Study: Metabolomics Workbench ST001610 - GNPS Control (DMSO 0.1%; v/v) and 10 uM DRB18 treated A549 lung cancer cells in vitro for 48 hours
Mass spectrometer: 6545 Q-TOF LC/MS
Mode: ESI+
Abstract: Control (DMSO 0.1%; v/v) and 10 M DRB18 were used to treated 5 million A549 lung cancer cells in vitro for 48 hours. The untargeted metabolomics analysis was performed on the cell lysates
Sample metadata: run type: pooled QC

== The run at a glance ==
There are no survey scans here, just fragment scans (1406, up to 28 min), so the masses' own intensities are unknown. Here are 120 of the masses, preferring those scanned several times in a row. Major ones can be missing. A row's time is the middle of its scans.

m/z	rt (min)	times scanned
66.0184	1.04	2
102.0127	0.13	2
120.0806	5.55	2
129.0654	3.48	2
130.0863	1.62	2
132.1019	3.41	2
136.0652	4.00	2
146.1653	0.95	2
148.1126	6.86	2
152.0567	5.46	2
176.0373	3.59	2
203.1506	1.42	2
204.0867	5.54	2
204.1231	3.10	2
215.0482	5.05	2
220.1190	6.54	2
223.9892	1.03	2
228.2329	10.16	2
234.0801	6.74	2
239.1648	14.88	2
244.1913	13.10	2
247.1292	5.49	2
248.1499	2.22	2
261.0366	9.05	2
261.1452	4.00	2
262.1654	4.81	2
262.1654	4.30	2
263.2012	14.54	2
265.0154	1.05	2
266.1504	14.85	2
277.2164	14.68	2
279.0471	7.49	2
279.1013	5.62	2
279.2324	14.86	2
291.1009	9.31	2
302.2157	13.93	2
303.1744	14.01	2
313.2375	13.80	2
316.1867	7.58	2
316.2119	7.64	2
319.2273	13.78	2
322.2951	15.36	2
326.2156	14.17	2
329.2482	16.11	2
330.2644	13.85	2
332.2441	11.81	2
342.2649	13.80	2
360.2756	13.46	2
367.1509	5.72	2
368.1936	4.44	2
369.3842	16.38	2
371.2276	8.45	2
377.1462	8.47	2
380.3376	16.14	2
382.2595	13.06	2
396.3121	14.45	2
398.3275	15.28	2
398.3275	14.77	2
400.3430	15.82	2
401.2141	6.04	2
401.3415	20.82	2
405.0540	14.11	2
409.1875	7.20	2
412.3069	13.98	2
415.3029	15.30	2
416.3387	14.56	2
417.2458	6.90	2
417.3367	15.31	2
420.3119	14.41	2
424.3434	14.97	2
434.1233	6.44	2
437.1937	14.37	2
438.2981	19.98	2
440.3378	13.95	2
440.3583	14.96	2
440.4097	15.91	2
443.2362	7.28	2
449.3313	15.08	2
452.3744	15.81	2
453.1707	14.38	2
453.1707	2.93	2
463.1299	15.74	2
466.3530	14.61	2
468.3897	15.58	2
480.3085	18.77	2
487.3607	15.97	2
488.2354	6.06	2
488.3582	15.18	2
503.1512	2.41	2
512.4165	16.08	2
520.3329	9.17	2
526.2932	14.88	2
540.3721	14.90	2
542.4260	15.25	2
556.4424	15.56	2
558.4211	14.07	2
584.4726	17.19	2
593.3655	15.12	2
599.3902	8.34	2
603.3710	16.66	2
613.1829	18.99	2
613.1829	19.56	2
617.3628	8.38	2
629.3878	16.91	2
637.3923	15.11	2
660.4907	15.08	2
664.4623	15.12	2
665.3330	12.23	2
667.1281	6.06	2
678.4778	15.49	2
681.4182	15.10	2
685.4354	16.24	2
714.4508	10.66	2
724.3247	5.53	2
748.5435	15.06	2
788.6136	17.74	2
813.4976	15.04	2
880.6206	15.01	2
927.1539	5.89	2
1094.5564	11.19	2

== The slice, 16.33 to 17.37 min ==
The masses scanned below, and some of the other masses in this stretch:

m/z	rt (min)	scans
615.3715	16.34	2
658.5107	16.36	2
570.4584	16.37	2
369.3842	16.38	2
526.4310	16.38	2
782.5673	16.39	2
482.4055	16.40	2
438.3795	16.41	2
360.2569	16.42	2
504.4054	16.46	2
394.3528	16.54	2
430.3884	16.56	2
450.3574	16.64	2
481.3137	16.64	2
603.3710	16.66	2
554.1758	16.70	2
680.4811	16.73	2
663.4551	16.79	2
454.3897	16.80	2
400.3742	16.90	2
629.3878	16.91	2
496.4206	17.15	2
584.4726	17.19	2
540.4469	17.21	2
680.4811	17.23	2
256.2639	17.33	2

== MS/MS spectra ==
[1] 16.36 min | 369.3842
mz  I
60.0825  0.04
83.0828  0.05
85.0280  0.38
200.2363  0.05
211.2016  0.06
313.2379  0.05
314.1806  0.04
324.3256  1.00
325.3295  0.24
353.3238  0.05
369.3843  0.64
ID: C23H49N2O+; most likely C23H48N2O as [M+H]+. No structure assigned. A better scan would help confirm this. (p = 0.79).
Structure candidates for C23H48N2O [M+H]+, most likely first:
  Stearamidopropyl dimethylamine, CCCCCCCCCCCCCCCCCC(=O)NCCCN(C)C, p=34%
  N-[3-(dimethylamino)propyl]-16-methylheptadecanamide, CC(C)CCCCCCCCCCCCCCC(=O)NCCCN(C)C, p=10%
  something else, p=56%
Annotated peaks:
  369.3843: C23H49N2O+ precursor
  324.3256: C21H42NO+ (C2H7N lost)
  200.2363: C13H30N+

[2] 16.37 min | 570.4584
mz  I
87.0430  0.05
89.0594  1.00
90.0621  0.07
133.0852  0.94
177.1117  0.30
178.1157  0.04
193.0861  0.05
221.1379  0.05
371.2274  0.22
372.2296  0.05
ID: C29H64NO9+; most likely C29H60O9 as [M+NH4]+. No structure assigned. (p = 0.95). Likely class: Organooxygen compounds.
Structure candidates for C29H60O9 [M+NH4]+, most likely first:
  CCCCCCCCCCCC(C)OCCOCCOCCOCCOCCOCCOCCOCCO, p=26%
  CCCCCCCCCCCCCOCCOCCOCCOCCOCCOCCOCCOCCO, p=14%
  CCCCCCCCCCC(CC)OCCOCCOCCOCCOCCOCCOCCOCCO (in silico), p=4%
  CCCCCCC(CCCCCC)OCCOCCOCCOCCOCCOCCOCCOCCO (in silico), p=3%
  something else, p=53%
Annotated peaks:
  371.2274: C16H35O9+
  221.1379: C10H21O5+
  193.0861: C11H13O3+
  177.1117: C8H17O4+
  133.0852: C6H13O3+
  89.0594: C4H9O2+
  87.0430: C4H7O2+

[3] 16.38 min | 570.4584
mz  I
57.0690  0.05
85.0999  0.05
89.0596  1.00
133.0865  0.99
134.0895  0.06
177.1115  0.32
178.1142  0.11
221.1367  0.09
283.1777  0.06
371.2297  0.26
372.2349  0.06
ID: Best ion formula, uncertain: C29H64NO9+. This spectrum alone may not be enough to confirm it. (p = 0.76).
Structure candidates for C29H60O9 [M+NH4]+, most likely first:
  CCCCCCCCCCCCCOCCOCCOCCOCCOCCOCCOCCOCCO, p=15%
  something else, p=85%
Annotated peaks:
  177.1115: C8H17O4+
  133.0865: C6H13O3+
  89.0596: C4H9O2+
  57.0690: C4H9+

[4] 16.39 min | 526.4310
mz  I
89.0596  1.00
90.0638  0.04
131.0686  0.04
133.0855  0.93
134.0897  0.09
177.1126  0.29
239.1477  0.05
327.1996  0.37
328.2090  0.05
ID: C27H60NO8+; most likely C27H56O8 as [M+NH4]+. No structure assigned. (p = 0.96). Likely class: Organooxygen compounds.
Structure candidates for C27H56O8 [M+NH4]+, most likely first:
  CCCCCCCCCCCCCOCCOCCOCCOCCOCCOCCOCCO, p=19%
  CCCCCCCCCCCC(C)OCCOCCOCCOCCOCCOCCOCCO (in silico), p=10%
  something else, p=71%
Annotated peaks:
  239.1477: C10H23O6+

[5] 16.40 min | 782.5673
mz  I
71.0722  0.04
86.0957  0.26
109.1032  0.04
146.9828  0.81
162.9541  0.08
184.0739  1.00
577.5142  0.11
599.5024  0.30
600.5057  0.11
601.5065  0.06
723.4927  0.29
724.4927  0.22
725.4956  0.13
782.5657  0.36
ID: Composition C42H82NNaO8P+; not identified further. (p = 1.00). Likely class: Glycerophospholipids.
Annotated peaks:
  782.5657: C42H82NNaO8P+ precursor
  723.4927: C39H73NaO8P+ (C3H9N lost)
  577.5142: C35H70NaO4+
  86.0957: C5H12N+

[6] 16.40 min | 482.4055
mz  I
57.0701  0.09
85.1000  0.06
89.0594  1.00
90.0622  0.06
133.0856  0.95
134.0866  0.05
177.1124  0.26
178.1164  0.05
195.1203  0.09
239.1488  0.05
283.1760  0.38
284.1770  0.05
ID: C25H56NO7+; most likely C25H52O7 as [M+NH4]+. No structure assigned. (p = 0.86). Likely class: Organooxygen compounds.
Structure candidates for C25H52O7 [M+NH4]+, most likely first:
  CCCCCCCCCCCCCOCCOCCOCCOCCOCCOCCO, p=27%
  CCCCCCCCCCCC(C)OCCOCCOCCOCCOCCOCCO (in silico), p=8%
  something else, p=65%
Annotated peaks:
  283.1760: C12H27O7+
  239.1488: C10H23O6+
  57.0701: C4H9+

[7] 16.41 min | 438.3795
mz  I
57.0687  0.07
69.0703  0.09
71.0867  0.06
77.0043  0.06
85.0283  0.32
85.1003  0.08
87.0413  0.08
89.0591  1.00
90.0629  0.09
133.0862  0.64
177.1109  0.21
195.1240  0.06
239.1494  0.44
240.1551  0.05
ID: C23H52NO6+; most likely C23H48O6 as [M+NH4]+. No structure assigned. (p = 0.86). Likely class: Organooxygen compounds.
Structure candidates for C23H48O6 [M+NH4]+, most likely first:
  2-[2-[2-[2-(2-tridecoxyethoxy)ethoxy]ethoxy]ethoxy]ethanol, CCCCCCCCCCCCCOCCOCCOCCOCCOCCO, p=13%
  CCCCCCCCCCCC(C)OCCOCCOCCOCCOCCO (in silico), p=8%
  CCCCCCCC(CCCCC)OCCOCCOCCOCCOCCO, p=3%
  something else, p=76%
Annotated peaks:
  239.1494: C10H23O6+
  85.1003: C6H13+
  85.0283: C4H5O2+
  69.0703: C5H9+

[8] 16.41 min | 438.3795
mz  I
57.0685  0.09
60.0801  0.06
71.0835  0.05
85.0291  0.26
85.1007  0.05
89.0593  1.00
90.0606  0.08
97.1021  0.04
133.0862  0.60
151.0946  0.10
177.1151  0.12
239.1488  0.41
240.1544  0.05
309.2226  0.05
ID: C23H52NO6+; most likely C23H48O6 as [M+NH4]+. No structure assigned. (p = 0.86). Likely class: Organooxygen compounds.
Structure candidates for C23H48O6 [M+NH4]+, most likely first:
  2-[2-[2-[2-(2-tridecoxyethoxy)ethoxy]ethoxy]ethoxy]ethanol, CCCCCCCCCCCCCOCCOCCOCCOCCOCCO, p=13%
  CCCCCCCCCCCC(C)OCCOCCOCCOCCOCCO (in silico), p=8%
  CCCCCCCC(CCCCC)OCCOCCOCCOCCOCCO, p=3%
  something else, p=76%
Annotated peaks:
  239.1488: C10H23O6+
  85.1007: C6H13+
  85.0291: C4H5O2+

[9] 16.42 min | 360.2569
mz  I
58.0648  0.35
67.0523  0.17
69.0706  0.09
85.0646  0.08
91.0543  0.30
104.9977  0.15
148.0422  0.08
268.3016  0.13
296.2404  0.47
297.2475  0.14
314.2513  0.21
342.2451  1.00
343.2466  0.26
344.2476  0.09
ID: Best ion formula, uncertain: C19H38NO3S+. (p = 0.78).
Annotated peaks:
  342.2451: C19H36NO2S+ (H2O lost)
  314.2513: C18H36NOS+ (CH2O2 lost)
  296.2404: C18H34NS+ (CH2O2 + H2O lost)
  148.0422: C5H10NO2S+
  91.0543: C7H7+
  85.0646: C5H9O+
  69.0706: C5H9+
  58.0648: C3H8N+

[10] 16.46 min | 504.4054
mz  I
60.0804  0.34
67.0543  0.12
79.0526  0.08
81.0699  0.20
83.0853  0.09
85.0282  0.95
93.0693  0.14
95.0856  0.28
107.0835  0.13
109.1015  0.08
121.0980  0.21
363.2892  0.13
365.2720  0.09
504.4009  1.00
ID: Ranked ion formulas (unconfirmed): C31H54NO4+, score 0.67. The first would be C31H53NO4 as [M+H]+. Assuming C31H54NO4+: peaks explained: 363.2892 C23H39O3+, 109.1015 C8H13+, 95.0856 C7H11+, 93.0693 C7H9+, 85.0282 C4H5O2+, 83.0853 C6H11+, 81.0699 C6H9+, 67.0543 C5H7+, 60.0804 C3H10N+.

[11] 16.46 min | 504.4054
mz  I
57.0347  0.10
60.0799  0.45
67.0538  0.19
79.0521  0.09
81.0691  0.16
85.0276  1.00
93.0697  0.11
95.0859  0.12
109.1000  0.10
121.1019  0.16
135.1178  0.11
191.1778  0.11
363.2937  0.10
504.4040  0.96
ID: Tentatively the lipid CAR 24:4 (C31H53NO4, [M+H]+). A better scan would help confirm this. (p = 0.56).
Annotated peaks:
  504.4040: C31H54NO4+ precursor
  121.1019: C9H13+
  95.0859: C7H11+
  93.0697: C7H9+
  85.0276: C4H5O2+
  81.0691: C6H9+
  67.0538: C5H7+
  60.0799: C3H10N+

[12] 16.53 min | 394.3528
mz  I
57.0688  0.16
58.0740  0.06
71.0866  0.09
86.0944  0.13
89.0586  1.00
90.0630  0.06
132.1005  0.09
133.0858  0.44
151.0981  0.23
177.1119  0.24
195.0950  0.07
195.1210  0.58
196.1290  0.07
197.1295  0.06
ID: By mass alone: 133.0858 C6H13O3+. Often a marker: 133.0858 (polyethylene glycol unit); isomers are possible.

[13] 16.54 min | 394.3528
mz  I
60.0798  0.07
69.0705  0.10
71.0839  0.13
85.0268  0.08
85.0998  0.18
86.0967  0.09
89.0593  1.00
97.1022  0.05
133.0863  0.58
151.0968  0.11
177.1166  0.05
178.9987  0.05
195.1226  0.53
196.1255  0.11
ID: By mass alone: 133.0863 C6H13O3+, 89.0593 C4H9O2+, 86.0967 C5H12N+, 69.0705 C5H9+. Often a marker: 133.0863 (polyethylene glycol unit), 89.0593 (polyethylene glycol unit); isomers are possible.

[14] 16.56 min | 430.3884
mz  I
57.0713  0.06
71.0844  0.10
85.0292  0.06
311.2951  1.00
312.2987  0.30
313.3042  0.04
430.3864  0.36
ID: Ranked ion formulas (unconfirmed): C25H52NO4+, score 0.11.

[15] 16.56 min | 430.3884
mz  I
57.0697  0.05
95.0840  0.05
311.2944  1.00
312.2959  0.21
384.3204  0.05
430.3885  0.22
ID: Ranked ion formulas (unconfirmed): C25H52NO4+, score 0.18.

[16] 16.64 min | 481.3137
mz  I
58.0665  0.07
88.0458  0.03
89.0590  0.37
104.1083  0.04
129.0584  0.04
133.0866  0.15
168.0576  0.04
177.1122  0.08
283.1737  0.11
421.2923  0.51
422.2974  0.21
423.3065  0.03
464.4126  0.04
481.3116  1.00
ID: Neutral losses: C2H4O2 to 421.2923. By mass alone: 89.0590 C4H9O2+. Often a marker: 89.0590 (polyethylene glycol unit); isomers are possible.

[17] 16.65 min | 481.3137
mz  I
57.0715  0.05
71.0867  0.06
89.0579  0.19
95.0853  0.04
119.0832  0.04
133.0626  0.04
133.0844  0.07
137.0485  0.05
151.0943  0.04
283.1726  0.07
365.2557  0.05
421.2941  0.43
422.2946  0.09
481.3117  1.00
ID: Best ion formula, uncertain: C25H46NaO7+. This spectrum alone may not be enough to confirm it.

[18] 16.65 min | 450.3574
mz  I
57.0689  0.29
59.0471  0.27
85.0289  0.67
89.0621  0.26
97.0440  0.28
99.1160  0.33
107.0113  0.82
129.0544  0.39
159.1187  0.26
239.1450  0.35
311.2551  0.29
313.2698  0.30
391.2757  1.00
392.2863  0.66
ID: By mass alone: 129.0544 C6H9O3+, 85.0289 C4H5O2+.

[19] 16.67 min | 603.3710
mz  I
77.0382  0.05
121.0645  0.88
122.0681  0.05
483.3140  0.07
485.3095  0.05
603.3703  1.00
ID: By mass alone: 121.0645 C8H9O+, 77.0382 C6H5+.

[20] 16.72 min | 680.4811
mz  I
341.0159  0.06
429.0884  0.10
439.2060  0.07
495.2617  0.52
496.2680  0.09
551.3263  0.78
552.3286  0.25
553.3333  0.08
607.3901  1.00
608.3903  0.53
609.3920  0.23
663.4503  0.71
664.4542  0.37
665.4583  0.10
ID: Best ion formula, uncertain: C42H67NO4P+. (p = 0.86). Likely class: Organic phosphoric acids and derivatives.
Annotated peaks:
  663.4503: C42H64O4P+ (NH3 lost)
  607.3901: C38H56O4P+ (C4H11N lost)
  551.3263: C34H48O4P+

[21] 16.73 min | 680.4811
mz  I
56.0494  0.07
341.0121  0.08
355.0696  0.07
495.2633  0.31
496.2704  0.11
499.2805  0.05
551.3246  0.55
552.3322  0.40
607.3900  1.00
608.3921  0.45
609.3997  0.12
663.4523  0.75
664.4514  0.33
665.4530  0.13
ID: [M+NH4]+ of C42H63O4P; best candidate, uncertain: Tris(2,4-di-tert-butylphenyl)phosphate, CC(C)(C)c1ccc(OP(=O)(Oc2ccc(C(C)(C)C)cc2C(C)(C)C)Oc2ccc(C(C)(C)C)cc2C(C)(C)C)c(C(C)(C)C)c1.

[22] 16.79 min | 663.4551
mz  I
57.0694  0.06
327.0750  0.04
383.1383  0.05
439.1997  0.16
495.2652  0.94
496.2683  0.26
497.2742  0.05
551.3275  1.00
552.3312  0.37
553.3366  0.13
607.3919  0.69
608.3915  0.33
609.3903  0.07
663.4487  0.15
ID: [M+H]+, C42H63O4P, CC(C)(C)c1ccc(OP(=O)(Oc2ccc(C(C)(C)C)cc2C(C)(C)C)Oc2ccc(C(C)(C)C)cc2C(C)(C)C)c(C(C)(C)C)c1, Tris(2,4-di-tert-butylphenyl)phosphate [level 2]. Compound class: Organic acids and derivatives > Organic phosphoric acids and derivatives.
Annotated peaks:
  663.4487: C42H64O4P+ precursor
  607.3919: C38H56O4P+ (C4H8 lost)
  551.3275: C34H48O4P+
  495.2652: C30H40O4P+

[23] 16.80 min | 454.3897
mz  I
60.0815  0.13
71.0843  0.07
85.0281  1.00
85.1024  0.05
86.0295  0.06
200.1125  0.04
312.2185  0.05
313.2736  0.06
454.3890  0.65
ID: Composition C27H52NO4+; not identified further. (p = 1.00). Likely class: Fatty Acyls.
Annotated peaks:
  454.3890: C27H52NO4+ precursor
  313.2736: C19H37O3+
  85.0281: C4H5O2+
  60.0815: C3H10N+

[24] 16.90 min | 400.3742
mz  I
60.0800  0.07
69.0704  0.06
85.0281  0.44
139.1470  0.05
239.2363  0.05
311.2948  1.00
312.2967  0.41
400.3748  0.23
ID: By mass alone: 85.0281 C4H5O2+, 69.0704 C5H9+. Often a marker: 85.0281 (the acylcarnitine marker); isomers are possible.

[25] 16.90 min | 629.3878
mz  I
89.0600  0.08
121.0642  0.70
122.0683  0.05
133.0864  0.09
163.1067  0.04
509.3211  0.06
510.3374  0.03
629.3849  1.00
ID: By mass alone: 133.0864 C6H13O3+, 89.0600 C4H9O2+.

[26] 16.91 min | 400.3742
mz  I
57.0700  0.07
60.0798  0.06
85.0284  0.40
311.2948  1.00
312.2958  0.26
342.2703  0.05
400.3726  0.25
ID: By mass alone: 85.0284 C4H5O2+, 57.0700 C4H9+. Often a marker: 85.0284 (the acylcarnitine marker); isomers are possible.

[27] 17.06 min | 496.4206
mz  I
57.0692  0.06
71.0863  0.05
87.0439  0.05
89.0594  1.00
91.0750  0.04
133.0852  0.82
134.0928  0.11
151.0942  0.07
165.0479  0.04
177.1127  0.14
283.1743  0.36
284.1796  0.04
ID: C26H58NO7+; most likely C26H54O7 as [M+NH4]+. No structure assigned. (p = 0.88).
Annotated peaks:
  283.1743: C12H27O7+
  91.0750: C4H11O2+
  87.0439: C4H7O2+
  71.0863: C5H11+
  57.0692: C4H9+

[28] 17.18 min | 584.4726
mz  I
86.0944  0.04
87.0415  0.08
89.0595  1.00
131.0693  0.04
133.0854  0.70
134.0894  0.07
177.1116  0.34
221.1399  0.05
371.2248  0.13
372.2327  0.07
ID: [M+NH4]+ of C30H62O9; a weak lead is CCCCCCCCCCCCCCOCCOCCOCCOCCOCCOCCOCCOCCO or something close to it. (p = 0.58). Likely class: Organooxygen compounds.
Annotated peaks:
  177.1116: C8H17O4+
  133.0854: C6H13O3+
  131.0693: C6H11O3+
  89.0595: C4H9O2+

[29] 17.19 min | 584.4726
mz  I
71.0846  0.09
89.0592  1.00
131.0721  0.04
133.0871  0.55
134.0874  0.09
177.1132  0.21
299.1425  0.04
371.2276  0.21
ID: [M+NH4]+ of C30H62O9; a weak lead is CCCCCCCCCCCCCCOCCOCCOCCOCCOCCOCCOCCOCCO or something close to it. (p = 0.55). Likely class: Organooxygen compounds. A better scan would help confirm this.
Annotated peaks:
  371.2276: C16H35O9+
  89.0592: C4H9O2+
  71.0846: C5H11+

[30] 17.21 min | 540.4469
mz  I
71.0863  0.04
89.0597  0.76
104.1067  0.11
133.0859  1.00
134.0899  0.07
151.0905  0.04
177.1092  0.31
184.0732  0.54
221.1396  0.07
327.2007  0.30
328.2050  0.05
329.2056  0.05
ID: By mass alone: 133.0859 C6H13O3+, 104.1067 C5H14NO+, 89.0597 C4H9O2+. Often a marker: 133.0859 (polyethylene glycol unit), 89.0597 (polyethylene glycol unit); isomers are possible.

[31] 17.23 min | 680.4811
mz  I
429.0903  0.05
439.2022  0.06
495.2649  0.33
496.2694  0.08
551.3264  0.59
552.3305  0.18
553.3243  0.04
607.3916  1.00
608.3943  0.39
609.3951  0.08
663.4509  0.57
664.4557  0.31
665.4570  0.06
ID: [M+NH4]+ of C42H63O4P; probably Tris(2,4-di-tert-butylphenyl)phosphate, CC(C)(C)c1ccc(OP(=O)(Oc2ccc(C(C)(C)C)cc2C(C)(C)C)Oc2ccc(C(C)(C)C)cc2C(C)(C)C)c(C(C)(C)C)c1 or a near isomer. (p = 0.85). Likely class: Organic phosphoric acids and derivatives.
Structure candidates for C42H63O4P [M+NH4]+, most likely first:
  Tris(2,4-di-tert-butylphenyl)phosphate, CC(C)(C)c1ccc(OP(=O)(Oc2ccc(C(C)(C)C)cc2C(C)(C)C)Oc2ccc(C(C)(C)C)cc2C(C)(C)C)c(C(C)(C)C)c1, p=39%
  something else, p=61%
Annotated peaks:
  663.4509: C42H64O4P+ (NH3 lost)
  607.3916: C38H56O4P+ (C4H11N lost)
  551.3264: C34H48O4P+
  495.2649: C30H40O4P+
  439.2022: C26H32O4P+

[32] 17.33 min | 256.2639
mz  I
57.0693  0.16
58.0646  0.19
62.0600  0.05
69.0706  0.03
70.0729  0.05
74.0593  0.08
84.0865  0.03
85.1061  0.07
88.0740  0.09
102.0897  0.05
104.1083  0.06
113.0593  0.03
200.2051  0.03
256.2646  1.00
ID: C16H34NO+; most likely C16H33NO as [M+H]+. No structure assigned. (p = 0.84).
Annotated peaks:
  256.2646: C16H34NO+ precursor
  74.0593: C3H8NO+
  69.0706: C5H9+
  62.0600: C2H8NO+
  58.0646: C3H8N+
  57.0693: C4H9+

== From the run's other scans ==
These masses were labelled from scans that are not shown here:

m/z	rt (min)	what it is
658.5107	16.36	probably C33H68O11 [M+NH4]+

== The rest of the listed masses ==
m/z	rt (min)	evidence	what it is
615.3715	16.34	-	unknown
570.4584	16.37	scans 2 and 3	probably C29H60O9 [M+NH4]+, in a PEG-type series, so probably a contaminant
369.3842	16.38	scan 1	probably C23H48N2O [M+H]+
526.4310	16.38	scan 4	probably C27H56O8 [M+NH4]+, in a PEG-type series, so probably a contaminant
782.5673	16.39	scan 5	C42H82NNaO8P+
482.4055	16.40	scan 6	probably C25H52O7 [M+NH4]+, in a PEG-type series, so probably a contaminant
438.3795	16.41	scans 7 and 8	probably C23H48O6 [M+NH4]+, in a PEG-type series, so probably a contaminant
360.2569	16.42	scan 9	tentatively C19H38NO3S+
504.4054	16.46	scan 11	tentatively CAR 24:4, C31H53NO4 [M+H]+
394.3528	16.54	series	likely an ethoxylated polymer, one of a series 44.026 Da apart in neutral mass
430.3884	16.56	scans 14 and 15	unknown
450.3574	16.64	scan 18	unknown
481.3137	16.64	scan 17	tentatively C25H46NaO7+
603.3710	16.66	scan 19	unknown
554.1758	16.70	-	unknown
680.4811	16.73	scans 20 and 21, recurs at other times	tentatively Tris(2,4-di-tert-butylphenyl)phosphate, C42H63O4P [M+NH4]+, usually a lab contaminant (perhaps background, or a peak's tail)
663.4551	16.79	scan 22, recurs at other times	putatively Tris(2,4-di-tert-butylphenyl)phosphate, C42H63O4P [M+H]+, usually a lab contaminant (perhaps background, or a peak's tail)
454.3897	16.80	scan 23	C27H52NO4+
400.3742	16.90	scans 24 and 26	unknown
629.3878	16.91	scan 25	unknown
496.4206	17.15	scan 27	probably C26H54O7 [M+NH4]+
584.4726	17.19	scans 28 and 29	tentatively CCCCCCCCCCCCCCOCCOCCOCCOCCOCCOCCOCCOCCO or an isomer, C30H62O9 [M+NH4]+, usually a lab contaminant
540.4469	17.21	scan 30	unknown
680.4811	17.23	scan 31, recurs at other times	likely Tris(2,4-di-tert-butylphenyl)phosphate or an isomer, C42H63O4P [M+NH4]+, usually a lab contaminant (perhaps background, or a peak's tail)
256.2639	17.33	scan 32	probably C16H33NO [M+H]+